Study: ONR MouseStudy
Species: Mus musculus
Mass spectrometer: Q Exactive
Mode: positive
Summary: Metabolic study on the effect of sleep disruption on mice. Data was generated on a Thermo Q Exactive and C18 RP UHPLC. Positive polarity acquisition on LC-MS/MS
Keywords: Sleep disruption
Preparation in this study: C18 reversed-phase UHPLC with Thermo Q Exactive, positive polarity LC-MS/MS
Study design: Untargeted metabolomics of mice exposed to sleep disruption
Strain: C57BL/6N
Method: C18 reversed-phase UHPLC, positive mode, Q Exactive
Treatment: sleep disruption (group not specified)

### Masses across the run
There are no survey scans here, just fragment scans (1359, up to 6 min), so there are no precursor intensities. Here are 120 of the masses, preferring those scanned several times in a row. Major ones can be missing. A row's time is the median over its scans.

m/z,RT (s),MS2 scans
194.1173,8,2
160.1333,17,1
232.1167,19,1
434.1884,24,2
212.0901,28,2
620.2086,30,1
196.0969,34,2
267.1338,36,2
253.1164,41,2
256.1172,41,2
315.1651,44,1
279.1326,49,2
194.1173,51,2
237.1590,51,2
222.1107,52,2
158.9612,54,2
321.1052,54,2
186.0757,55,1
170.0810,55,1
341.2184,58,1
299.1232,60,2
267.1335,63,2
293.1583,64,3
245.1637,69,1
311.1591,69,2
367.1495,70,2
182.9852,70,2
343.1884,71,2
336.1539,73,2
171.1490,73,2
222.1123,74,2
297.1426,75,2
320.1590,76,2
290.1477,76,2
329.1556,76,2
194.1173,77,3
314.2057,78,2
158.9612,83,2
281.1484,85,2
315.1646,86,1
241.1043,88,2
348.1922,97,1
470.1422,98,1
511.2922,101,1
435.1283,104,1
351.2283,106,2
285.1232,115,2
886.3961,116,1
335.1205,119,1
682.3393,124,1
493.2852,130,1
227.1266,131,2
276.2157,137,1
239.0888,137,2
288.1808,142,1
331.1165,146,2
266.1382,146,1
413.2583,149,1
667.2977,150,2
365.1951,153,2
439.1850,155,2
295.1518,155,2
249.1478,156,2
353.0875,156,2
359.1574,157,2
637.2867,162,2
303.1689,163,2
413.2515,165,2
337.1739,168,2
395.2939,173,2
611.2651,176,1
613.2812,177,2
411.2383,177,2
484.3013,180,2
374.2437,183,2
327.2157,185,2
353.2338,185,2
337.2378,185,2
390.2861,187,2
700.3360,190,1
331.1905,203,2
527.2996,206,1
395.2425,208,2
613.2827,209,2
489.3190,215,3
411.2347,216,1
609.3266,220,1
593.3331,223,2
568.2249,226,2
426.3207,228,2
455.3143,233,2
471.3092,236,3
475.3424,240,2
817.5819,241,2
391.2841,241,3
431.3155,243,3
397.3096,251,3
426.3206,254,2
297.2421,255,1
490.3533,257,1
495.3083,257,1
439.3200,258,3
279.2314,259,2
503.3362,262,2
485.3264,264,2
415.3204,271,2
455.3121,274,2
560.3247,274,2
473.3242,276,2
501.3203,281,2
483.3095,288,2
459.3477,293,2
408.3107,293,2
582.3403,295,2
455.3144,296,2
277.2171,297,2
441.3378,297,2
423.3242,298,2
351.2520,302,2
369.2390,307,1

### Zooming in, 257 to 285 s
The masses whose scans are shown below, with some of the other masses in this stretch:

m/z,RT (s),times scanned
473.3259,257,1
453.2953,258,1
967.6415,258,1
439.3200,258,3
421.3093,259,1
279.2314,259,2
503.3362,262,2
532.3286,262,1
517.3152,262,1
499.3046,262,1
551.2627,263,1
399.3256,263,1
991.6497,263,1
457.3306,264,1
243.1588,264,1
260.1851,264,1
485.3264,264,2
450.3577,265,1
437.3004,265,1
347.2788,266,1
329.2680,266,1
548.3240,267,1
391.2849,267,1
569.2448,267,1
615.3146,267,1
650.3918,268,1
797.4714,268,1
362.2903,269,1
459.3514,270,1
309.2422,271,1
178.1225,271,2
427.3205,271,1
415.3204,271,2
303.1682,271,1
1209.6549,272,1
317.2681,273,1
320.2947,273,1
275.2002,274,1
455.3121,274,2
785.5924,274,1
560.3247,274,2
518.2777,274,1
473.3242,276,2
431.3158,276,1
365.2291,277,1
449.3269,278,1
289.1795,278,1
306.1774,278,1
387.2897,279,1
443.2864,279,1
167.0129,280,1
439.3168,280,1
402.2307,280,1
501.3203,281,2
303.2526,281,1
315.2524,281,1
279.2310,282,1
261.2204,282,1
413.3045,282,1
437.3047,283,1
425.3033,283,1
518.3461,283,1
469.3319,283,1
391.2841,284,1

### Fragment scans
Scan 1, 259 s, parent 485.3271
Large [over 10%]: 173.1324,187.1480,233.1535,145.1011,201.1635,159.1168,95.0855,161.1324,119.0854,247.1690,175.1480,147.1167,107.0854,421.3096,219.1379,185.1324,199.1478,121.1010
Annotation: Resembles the [M+H-H2O]+ spectrum of Asiatic Acid (CC1CCC2(C(=O)O)CCC3(C)C(=CCC4C5(C)CC(O)C(O)C(C)(CO)C5CCC43C)C2C1C, m/z 471.3469); the precursor differs by +O -H2. That gives C30H45O5+. Most simply CH2 oxidized to a carbonyl, position undetermined. The link is tentative.
Peak assignments:
421.3096 C29H41O2+ (CH2O2 + H2O lost)
247.1690 C16H23O2+
233.1535 C15H21O2+
219.1379 C14H19O2+
201.1635 C15H21+
199.1478 C15H19+
187.1480 C14H19+
175.1480 C13H19+
173.1324 C13H17+
161.1324 C12H17+
159.1168 C12H15+
147.1167 C11H15+
145.1011 C11H13+
119.0854 C9H11+
107.0854 C8H11+
95.0855 C7H11+

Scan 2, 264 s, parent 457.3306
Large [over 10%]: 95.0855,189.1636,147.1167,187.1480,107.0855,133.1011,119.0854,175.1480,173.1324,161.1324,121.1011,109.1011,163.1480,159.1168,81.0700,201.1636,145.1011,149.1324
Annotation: The ion is C29H45O4+.
Peak assignments:
201.1636 C15H21+
189.1636 C14H21+
187.1480 C14H19+
175.1480 C13H19+
173.1324 C13H17+
163.1480 C12H19+
161.1324 C12H17+
159.1168 C12H15+
149.1324 C11H17+
147.1167 C11H15+
145.1011 C11H13+
119.0854 C9H11+
109.1011 C8H13+
107.0855 C8H11+
95.0855 C7H11+
81.0700 C6H9+

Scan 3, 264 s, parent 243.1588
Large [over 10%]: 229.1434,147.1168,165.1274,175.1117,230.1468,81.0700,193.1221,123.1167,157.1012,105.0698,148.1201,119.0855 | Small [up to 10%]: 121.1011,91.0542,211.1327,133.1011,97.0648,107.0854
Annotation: Tentatively the lipid FA 12:2;O2 methyl ester (C13H22O4, [M+H]+).
Peak assignments:
229.1434 C12H21O4+ (CH2 lost)
211.1327 C12H19O3+ (CH4O lost)
193.1221 C12H17O2+
175.1117 C12H15O+
165.1274 C11H17O+ (C2H6O3 lost)
157.1012 C12H13+
147.1168 C11H15+
123.1167 C9H15+
119.0855 C9H11+
107.0854 C8H11+
105.0698 C8H9+
97.0648 C6H9O+
91.0542 C7H7+
81.0700 C6H9+

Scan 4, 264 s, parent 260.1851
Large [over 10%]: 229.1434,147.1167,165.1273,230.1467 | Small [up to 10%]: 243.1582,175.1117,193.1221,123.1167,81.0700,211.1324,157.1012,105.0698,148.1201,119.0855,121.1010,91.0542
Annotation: Appears at about the same time as scan 3, and the two masses fit one molecule, C13H22O4, as [M+H]+ there and [M+NH4]+ here. So this ion is probably C13H26NO4+.
Peak assignments:
243.1582 C13H23O4+ (NH3 lost)
229.1434 C12H21O4+ (CH5N lost)
211.1324 C12H19O3+
193.1221 C12H17O2+
175.1117 C12H15O+
165.1273 C11H17O+
157.1012 C12H13+
147.1167 C11H15+
123.1167 C9H15+
119.0855 C9H11+
105.0698 C8H9+
81.0700 C6H9+

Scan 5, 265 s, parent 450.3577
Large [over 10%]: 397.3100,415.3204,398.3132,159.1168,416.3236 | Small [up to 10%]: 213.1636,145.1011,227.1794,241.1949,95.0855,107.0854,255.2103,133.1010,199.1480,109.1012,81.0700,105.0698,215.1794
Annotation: Likely formula C27H44O4 ([M+NH4]+, ion C27H48NO4+). Likely class: Steroids and steroid derivatives.
Ranked candidates for C27H44O4 [M+NH4]+:
3beta,7alpha-Dihydroxy-5-cholestenoate, CC(CCCC(C)C1CCC2C3C(O)C=C4CC(O)CCC4(C)C3CCC12C)C(=O)O 0.17
CC(CCCC(C)C1CCC2C3=CCC4CC(O)CCC4(C)C3CC(O)C21C)C(=O)O (in silico) 0.03
other 0.80
Peak assignments:
415.3204 C27H43O3+ (H2O + NH3 lost)
397.3100 C27H41O2+ (2 H2O + NH3 lost)
241.1949 C18H25+
227.1794 C17H23+
215.1794 C16H23+
213.1636 C16H21+
199.1480 C15H19+
159.1168 C12H15+
145.1011 C11H13+
109.1012 C8H13+
107.0854 C8H11+
105.0698 C8H9+
95.0855 C7H11+
81.0700 C6H9+

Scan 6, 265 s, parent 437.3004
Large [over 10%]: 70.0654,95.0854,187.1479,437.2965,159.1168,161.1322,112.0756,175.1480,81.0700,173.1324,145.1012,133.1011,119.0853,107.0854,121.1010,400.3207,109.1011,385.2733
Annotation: Candidate ion formulas, none certain: C24H41N2O5+ 0.73. The first would be C24H40N2O5 as [M+H]+. If C24H41N2O5+: assigned product ions: 187.1479 C14H19+, 175.1480 C13H19+, 173.1324 C13H17+, 161.1322 C12H17+, 159.1168 C12H15+, 145.1012 C11H13+, 119.0853 C9H11+, 112.0756 C6H10NO+, 109.1011 C8H13+, 107.0854 C8H11+, 95.0854 C7H11+, 81.0700 C6H9+, 70.0654 C4H8N+. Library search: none.

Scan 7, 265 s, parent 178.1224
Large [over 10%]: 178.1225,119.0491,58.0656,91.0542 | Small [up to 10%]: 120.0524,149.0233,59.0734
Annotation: The ion is C11H16NO+. Likely class: Benzene and substituted derivatives.
Ranked candidates for C11H16NO [M]+:
(3-formylphenyl)methyl-trimethylazanium, C[N+](C)(C)Cc1cccc(C=O)c1 0.34
(2-formylphenyl)methyl-trimethylazanium, C[N+](C)(C)Cc1ccccc1C=O 0.27
trimethyl(phenacyl)azanium, C[N+](C)(C)CC(=O)c1ccccc1 0.16
(4-formylphenyl)methyl-trimethylazanium, C[N+](C)(C)Cc1ccc(C=O)cc1 0.04
other 0.19
Peak assignments:
178.1225 C11H16NO+ precursor
119.0491 C8H7O+ (C3H9N lost)
91.0542 C7H7+ (C4H9NO lost)
58.0656 C3H8N+

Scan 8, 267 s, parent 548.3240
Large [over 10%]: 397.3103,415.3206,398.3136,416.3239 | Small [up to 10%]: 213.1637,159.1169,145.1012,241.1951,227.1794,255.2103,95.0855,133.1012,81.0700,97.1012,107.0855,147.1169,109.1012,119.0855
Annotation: Likely formula C27H46O8S ([M+NH4]+, ion C27H50NO8S+).

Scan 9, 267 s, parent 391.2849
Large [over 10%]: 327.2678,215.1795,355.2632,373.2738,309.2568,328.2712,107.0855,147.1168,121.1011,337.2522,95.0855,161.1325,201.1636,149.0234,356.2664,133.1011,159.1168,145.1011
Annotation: C24H38O4, seen as [M+H]+. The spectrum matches 12-Ketolithocholic acid, CC(CCC(=O)O)C1CCC2C3CCC4CC(O)CCC4(C)C3CC(=O)C12C (MSI level 2). Class: Lipids and lipid-like molecules / Steroids and steroid derivatives.
Peak assignments:
373.2738 C24H37O3+ (H2O lost)
355.2632 C24H35O2+ (2 H2O lost)
337.2522 C24H33O+ (3 H2O lost)
327.2678 C23H35O+ (CH2O2 + H2O lost)
309.2568 C23H33+
215.1795 C16H23+
201.1636 C15H21+
161.1325 C12H17+
159.1168 C12H15+
147.1168 C11H15+
145.1011 C11H13+
107.0855 C8H11+
95.0855 C7H11+

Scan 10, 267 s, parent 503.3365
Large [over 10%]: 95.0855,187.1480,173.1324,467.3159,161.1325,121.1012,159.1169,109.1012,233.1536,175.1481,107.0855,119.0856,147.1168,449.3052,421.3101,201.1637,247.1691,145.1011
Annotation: Tentative: ilexgeninA (C30H46O6, [M+H]+), CC1CCC2(C(=O)O)CCC3(C)C(=CCC4C5(C)CCC(O)C(C)(C(=O)O)C5CCC43C)C2C1(C)O, or a close isomer. Compound class: Lipids and lipid-like molecules / Prenol lipids.
Peak assignments:
467.3159 C30H43O4+ (2 H2O lost)
421.3101 C29H41O2+
247.1691 C16H23O2+
201.1637 C15H21+
187.1480 C14H19+
175.1481 C13H19+
173.1324 C13H17+
161.1325 C12H17+
159.1169 C12H15+
147.1168 C11H15+
145.1011 C11H13+
119.0856 C9H11+
109.1012 C8H13+
107.0855 C8H11+
95.0855 C7H11+

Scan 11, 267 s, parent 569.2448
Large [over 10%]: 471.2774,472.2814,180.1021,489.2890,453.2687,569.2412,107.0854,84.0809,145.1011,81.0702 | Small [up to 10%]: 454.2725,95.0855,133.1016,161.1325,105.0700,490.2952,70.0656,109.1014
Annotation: Mass differences fit SO3 to 489.2890. By mass alone: 161.1325 C12H17+, 145.1011 C11H13+, 109.1014 C8H13+, 107.0854 C8H11+, 105.0700 C8H9+, 95.0855 C7H11+, 84.0809 C5H10N+, 81.0702 C6H9+, 70.0656 C4H8N+. No confident formula. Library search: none.

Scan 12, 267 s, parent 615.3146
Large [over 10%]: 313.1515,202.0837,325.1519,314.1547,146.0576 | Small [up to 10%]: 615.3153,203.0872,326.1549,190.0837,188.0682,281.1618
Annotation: Likely Urobilinogen, CCC1=C(C)C(Cc2[nH]c(Cc3[nH]c(CC4NC(=O)C(C)=C4CC)c(C)c3CCC(=O)O)c(CCC(=O)O)c2C)NC1=O (C33H44N4O6, [M+Na]+). Likely class: Tetrapyrroles and derivatives.
Ranked candidates for C33H44N4O6 [M+Na]+:
Urobilinogen, CCC1=C(C)C(Cc2[nH]c(Cc3[nH]c(CC4NC(=O)C(C)=C4CC)c(C)c3CCC(=O)O)c(CCC(=O)O)c2C)NC1=O 0.73
CCC1=C(C)C(Cc2[nH]c(Cc3[nH]c(CC4NC(=O)C(CC)=C4C)c(C)c3CCC(=O)O)c(CCC(=O)O)c2C)NC1=O 0.08
other 0.19
Peak assignments:
615.3153 C33H44N4NaO6+ precursor
202.0837 C10H13NNaO2+
190.0837 C9H13NNaO2+
188.0682 C9H11NNaO2+
146.0576 C7H9NNaO+

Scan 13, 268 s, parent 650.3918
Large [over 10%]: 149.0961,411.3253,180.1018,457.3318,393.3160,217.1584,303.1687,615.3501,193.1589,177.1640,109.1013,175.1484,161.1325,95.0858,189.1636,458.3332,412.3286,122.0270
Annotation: Ion formula probably C35H56NO10+.
Peak assignments:
615.3501 C35H51O9+ (H2O + NH3 lost)
457.3318 C29H45O4+
411.3253 C28H43O2+
393.3160 C28H41O+
217.1584 C15H21O+
193.1589 C13H21O+
189.1636 C14H21+
180.1018 C10H14NO2+
177.1640 C13H21+
175.1484 C13H19+
161.1325 C12H17+
149.0961 C10H13O+
109.1013 C8H13+
95.0858 C7H11+

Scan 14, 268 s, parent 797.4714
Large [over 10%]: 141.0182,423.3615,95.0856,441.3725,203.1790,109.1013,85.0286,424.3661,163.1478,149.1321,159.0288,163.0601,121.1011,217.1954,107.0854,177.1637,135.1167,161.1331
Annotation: Tentatively Soyasaponin III, CC1(C)CC(O)C2(C)CCC3(C)C(=CCC4C5(C)CCC(OC6OC(C(=O)O)C(O)C(O)C6OC6OC(CO)C(O)C(O)C6O)C(C)(CO)C5CCC43C)C2C1 or a related isomer (C42H68O14, [M+H]+).
Ranked candidates for C42H68O14 [M+H]+:
Soyasaponin III, CC1(C)CC(O)C2(C)CCC3(C)C(=CCC4C5(C)CCC(OC6OC(C(=O)O)C(O)C(O)C6OC6OC(CO)C(O)C(O)C6O)C(C)(CO)C5CCC43C)C2C1 0.29
other 0.71
Peak assignments:
441.3725 C30H49O2+
423.3615 C30H47O+
217.1954 C16H25+
203.1790 C15H23+
177.1637 C13H21+
163.1478 C12H19+
163.0601 C6H11O5+
161.1331 C12H17+
159.0288 C6H7O5+
149.1321 C11H17+
141.0182 C6H5O4+
135.1167 C10H15+
109.1013 C8H13+
107.0854 C8H11+
95.0856 C7H11+
85.0286 C4H5O2+

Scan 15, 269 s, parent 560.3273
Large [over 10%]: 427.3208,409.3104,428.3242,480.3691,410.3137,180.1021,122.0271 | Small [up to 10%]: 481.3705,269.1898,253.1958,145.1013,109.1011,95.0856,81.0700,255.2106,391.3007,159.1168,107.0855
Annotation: Ion formula probably C28H50NO8S+.

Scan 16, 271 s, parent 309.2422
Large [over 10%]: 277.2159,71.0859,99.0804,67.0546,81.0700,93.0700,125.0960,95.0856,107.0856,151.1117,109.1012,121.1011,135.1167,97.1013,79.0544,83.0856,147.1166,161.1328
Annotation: Tentatively the lipid FA 18:3;O methyl ester (C19H32O3, [M+H]+).
Peak assignments:
277.2159 C18H29O2+ (CH4O lost)
161.1328 C12H17+
151.1117 C10H15O+
147.1166 C11H15+
135.1167 C10H15+
125.0960 C8H13O+
109.1012 C8H13+
107.0856 C8H11+
99.0804 C6H11O+
97.1013 C7H13+
95.0856 C7H11+
93.0700 C7H9+
83.0856 C6H11+
81.0700 C6H9+
79.0544 C6H7+
71.0859 C5H11+
67.0546 C5H7+

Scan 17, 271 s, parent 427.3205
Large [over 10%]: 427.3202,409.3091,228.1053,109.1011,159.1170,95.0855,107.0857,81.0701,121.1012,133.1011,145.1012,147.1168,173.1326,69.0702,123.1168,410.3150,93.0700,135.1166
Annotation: The ion is C28H43O3+.
Peak assignments:
427.3202 C28H43O3+ precursor
409.3091 C28H41O2+ (H2O lost)
173.1326 C13H17+
159.1170 C12H15+
147.1168 C11H15+
145.1012 C11H13+
135.1166 C10H15+
123.1168 C9H15+
109.1011 C8H13+
107.0857 C8H11+
95.0855 C7H11+
93.0700 C7H9+
81.0701 C6H9+
69.0702 C5H9+

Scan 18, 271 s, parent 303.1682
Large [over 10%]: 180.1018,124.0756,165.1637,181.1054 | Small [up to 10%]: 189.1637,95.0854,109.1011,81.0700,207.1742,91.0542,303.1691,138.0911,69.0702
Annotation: Ion formula probably C17H23N2O3+.
Peak assignments:
303.1691 C17H23N2O3+ precursor
207.1742 C14H23O+ (C3N2O2 lost)
189.1637 C14H21+
180.1018 C10H14NO2+
124.0756 C7H10NO+
109.1011 C8H13+
95.0854 C7H11+
91.0542 C7H7+
81.0700 C6H9+

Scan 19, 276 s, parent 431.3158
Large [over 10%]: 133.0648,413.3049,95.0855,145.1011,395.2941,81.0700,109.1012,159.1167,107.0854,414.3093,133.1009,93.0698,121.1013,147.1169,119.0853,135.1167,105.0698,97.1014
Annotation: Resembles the [M+H-H2O]+ spectrum of Deoxycholic acid (CC(CCC(=O)O)C1CCC2C3CCC4CC(O)CCC4(C)C3CC(O)C12C, m/z 375.2894); the precursor differs by +C3H4O. That gives C27H43O4+. The link is tentative.
Peak assignments:
413.3049 C27H41O3+ (H2O lost)
395.2941 C27H39O2+ (2 H2O lost)
159.1167 C12H15+
147.1169 C11H15+
145.1011 C11H13+
135.1167 C10H15+
119.0853 C9H11+
109.1012 C8H13+
107.0854 C8H11+
105.0698 C8H9+
95.0855 C7H11+
93.0698 C7H9+
81.0700 C6H9+

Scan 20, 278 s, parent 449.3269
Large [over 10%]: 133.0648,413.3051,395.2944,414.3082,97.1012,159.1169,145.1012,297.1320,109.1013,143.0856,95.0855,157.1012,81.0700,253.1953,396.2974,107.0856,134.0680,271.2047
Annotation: Ion formula probably C27H45O5+. Likely class: Steroids and steroid derivatives.
Peak assignments:
413.3051 C27H41O3+ (2 H2O lost)
395.2944 C27H39O2+ (3 H2O lost)
271.2047 C19H27O+
159.1169 C12H15+
157.1012 C12H13+
145.1012 C11H13+
143.0856 C11H11+
133.0648 C9H9O+
109.1013 C8H13+
107.0856 C8H11+
97.1012 C7H13+
95.0855 C7H11+
81.0700 C6H9+

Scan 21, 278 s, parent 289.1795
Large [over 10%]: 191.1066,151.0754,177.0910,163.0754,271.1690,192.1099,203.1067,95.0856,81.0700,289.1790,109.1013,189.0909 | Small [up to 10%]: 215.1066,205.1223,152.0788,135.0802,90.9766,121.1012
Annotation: The ion is C18H25O3+.
Peak assignments:
289.1790 C18H25O3+ precursor
271.1690 C18H23O2+ (H2O lost)
215.1066 C14H15O2+ (C4H10O lost)
205.1223 C13H17O2+ (C5H8O lost)
203.1067 C13H15O2+ (C5H10O lost)
191.1066 C12H15O2+ (C6H10O lost)
189.0909 C12H13O2+
177.0910 C11H13O2+
163.0754 C10H11O2+
151.0754 C9H11O2+
135.0802 C9H11O+
109.1013 C8H13+
95.0856 C7H11+
81.0700 C6H9+

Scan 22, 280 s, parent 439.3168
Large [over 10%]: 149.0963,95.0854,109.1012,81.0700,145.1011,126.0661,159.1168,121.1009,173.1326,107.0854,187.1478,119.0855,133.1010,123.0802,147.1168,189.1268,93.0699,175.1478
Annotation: The ion is C29H43O3+.
Peak assignments:
189.1268 C13H17O+
187.1478 C14H19+
175.1478 C13H19+
173.1326 C13H17+
159.1168 C12H15+
149.0963 C10H13O+
147.1168 C11H15+
145.1011 C11H13+
123.0802 C8H11O+
119.0855 C9H11+
109.1012 C8H13+
107.0854 C8H11+
95.0854 C7H11+
93.0699 C7H9+
81.0700 C6H9+

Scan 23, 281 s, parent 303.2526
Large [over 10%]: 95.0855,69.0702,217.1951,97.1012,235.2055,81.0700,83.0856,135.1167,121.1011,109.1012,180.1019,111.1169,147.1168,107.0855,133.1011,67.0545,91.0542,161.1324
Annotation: Level 3: related to the [M+H]+ ion of Nephrosteranic acid, CCCCCCCCCCCC1OC(=O)C(C)C1C(=O)O, with +H4 (+4.0313 Da). So [M+H]+ of C17H34O4. The link is tentative.
Peak assignments:
235.2055 C16H27O+
217.1951 C16H25+
161.1324 C12H17+
147.1168 C11H15+
135.1167 C10H15+
111.1169 C8H15+
109.1012 C8H13+
107.0855 C8H11+
97.1012 C7H13+
95.0855 C7H11+
91.0542 C7H7+
83.0856 C6H11+
81.0700 C6H9+
69.0702 C5H9+
67.0545 C5H7+

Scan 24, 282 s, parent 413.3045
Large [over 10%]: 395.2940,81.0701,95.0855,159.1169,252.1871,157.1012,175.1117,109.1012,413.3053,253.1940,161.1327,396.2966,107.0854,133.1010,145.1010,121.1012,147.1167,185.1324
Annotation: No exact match. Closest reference: 9-acetyl-17-hydroxy-10,14-dimethyl-20-oxahexacyclo[11.9.0.0<2,10>.0<4,9>.0<14, 19>.0<19,21>]docosane, CC(=O)C12CCCCC1CC1C3CC4OC45CC(O)CCC5(C)C3CCC12C ([M+H-H2O]+ 369.2788), shifted by +44.0262 (+C2H4O). That gives C27H41O3+. The formula is firmer than the structure.
Peak assignments:
413.3053 C27H41O3+ precursor
395.2940 C27H39O2+ (H2O lost)
185.1324 C14H17+
175.1117 C12H15O+
161.1327 C12H17+
159.1169 C12H15+
157.1012 C12H13+
147.1167 C11H15+
145.1010 C11H13+
109.1012 C8H13+
107.0854 C8H11+
95.0855 C7H11+
81.0701 C6H9+

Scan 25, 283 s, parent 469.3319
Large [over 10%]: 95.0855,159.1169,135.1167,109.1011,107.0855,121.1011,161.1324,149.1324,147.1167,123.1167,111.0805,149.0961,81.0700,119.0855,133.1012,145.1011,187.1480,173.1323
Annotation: The ion is C30H45O4+. Likely class: Prenol lipids.
Peak assignments:
187.1480 C14H19+
173.1323 C13H17+
161.1324 C12H17+
159.1169 C12H15+
149.1324 C11H17+
149.0961 C10H13O+
147.1167 C11H15+
145.1011 C11H13+
135.1167 C10H15+
123.1167 C9H15+
119.0855 C9H11+
111.0805 C7H11O+
109.1011 C8H13+
107.0855 C8H11+
95.0855 C7H11+
81.0700 C6H9+

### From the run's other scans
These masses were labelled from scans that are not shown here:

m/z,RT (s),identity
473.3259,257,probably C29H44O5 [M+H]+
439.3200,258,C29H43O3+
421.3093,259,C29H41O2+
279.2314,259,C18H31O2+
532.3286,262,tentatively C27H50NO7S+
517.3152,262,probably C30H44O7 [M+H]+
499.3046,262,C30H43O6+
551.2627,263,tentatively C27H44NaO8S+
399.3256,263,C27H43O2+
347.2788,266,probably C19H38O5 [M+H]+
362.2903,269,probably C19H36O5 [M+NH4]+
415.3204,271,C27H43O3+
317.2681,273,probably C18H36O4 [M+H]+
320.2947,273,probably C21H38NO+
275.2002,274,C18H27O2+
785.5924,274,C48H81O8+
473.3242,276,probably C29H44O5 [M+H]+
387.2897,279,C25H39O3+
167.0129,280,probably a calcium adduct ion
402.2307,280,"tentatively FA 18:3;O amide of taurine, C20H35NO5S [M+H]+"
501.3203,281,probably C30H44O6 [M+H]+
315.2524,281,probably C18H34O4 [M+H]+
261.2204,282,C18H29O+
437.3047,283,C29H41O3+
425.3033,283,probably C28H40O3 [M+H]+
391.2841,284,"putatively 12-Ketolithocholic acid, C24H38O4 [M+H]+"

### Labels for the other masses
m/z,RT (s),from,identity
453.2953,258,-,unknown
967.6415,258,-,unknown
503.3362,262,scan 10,"tentatively ilexgeninA or an isomer, C30H46O6 [M+H]+"
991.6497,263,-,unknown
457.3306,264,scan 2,C29H45O4+
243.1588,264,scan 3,"tentatively FA 12:2;O2 methyl ester, C13H22O4 [M+H]+"
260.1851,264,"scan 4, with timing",probably [M+NH4]+ of the molecule that gives 243.1588 (tentatively FA 12:2;O2 methyl ester)
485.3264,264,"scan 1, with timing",probably [M+H-H2O]+ of the molecule that gives 503.3362 (tentatively ilexgeninA or an isomer)
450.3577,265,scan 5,probably C27H44O4 [M+NH4]+
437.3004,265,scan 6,unknown
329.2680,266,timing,probably [M+H-H2O]+ of the molecule that gives 347.2788 (C19H38O5)
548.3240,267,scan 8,probably C27H46O8S [M+NH4]+
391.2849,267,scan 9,"putatively 12-Ketolithocholic acid, C24H38O4 [M+H]+"
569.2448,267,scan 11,unknown
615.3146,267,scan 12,"likely Urobilinogen, C33H44N4O6 [M+Na]+"
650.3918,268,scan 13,tentatively C35H56NO10+
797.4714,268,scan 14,"tentatively Soyasaponin III or an isomer, C42H68O14 [M+H]+"
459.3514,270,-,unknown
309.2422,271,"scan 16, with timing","tentatively FA 18:3;O methyl ester, C19H32O3 [M+H]+, though it may just be [M+H-2H2O]+ of the molecule that gives 362.2903 (C19H36O5)"
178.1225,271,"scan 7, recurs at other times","C11H16NO+ (perhaps background, or a peak's tail)"
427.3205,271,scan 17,C28H43O3+
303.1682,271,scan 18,tentatively C17H23N2O3+
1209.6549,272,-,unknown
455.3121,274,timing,probably [M+H-H2O]+ of the molecule that gives 473.3242 (C29H44O5)
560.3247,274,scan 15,tentatively C28H50NO8S+
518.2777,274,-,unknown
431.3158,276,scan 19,C27H43O4+
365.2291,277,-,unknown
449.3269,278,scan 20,tentatively C27H45O5+
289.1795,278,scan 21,C18H25O3+
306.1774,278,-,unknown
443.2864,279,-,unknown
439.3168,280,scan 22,C29H43O3+
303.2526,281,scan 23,probably C17H34O4 [M+H]+
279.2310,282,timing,probably [M+H-2H2O]+ of the molecule that gives 315.2524 (C18H34O4)
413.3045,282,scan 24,C27H41O3+
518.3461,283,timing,probably [M+NH4]+ of the molecule that gives 501.3203 (C30H44O6)
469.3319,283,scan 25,C30H45O4+

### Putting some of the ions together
- At 262 s, 2 masses probably come from one molecule, tentatively ilexgeninA or an isomer (C30H46O6): 503.3362 [M+H]+ and 485.3264 [M+H-H2O]+.
- At 264 s, 2 masses probably come from one molecule, tentatively FA 12:2;O2 methyl ester (C13H22O4): 243.1588 [M+H]+ and 260.1851 [M+NH4]+.
- At 266 s, 2 masses probably come from one molecule, C19H38O5: 347.2788 [M+H]+ and 329.2680 [M+H-H2O]+.
- At 276 s, 2 masses probably come from one molecule, C29H44O5: 473.3242 [M+H]+ and 455.3121 [M+H-H2O]+.
- At 281 s, 2 masses probably come from one molecule, C30H44O6: 501.3203 [M+H]+ and 518.3461 [M+NH4]+.
- At 281 s, 2 masses probably come from one molecule, C18H34O4: 315.2524 [M+H]+ and 279.2310 [M+H-2H2O]+.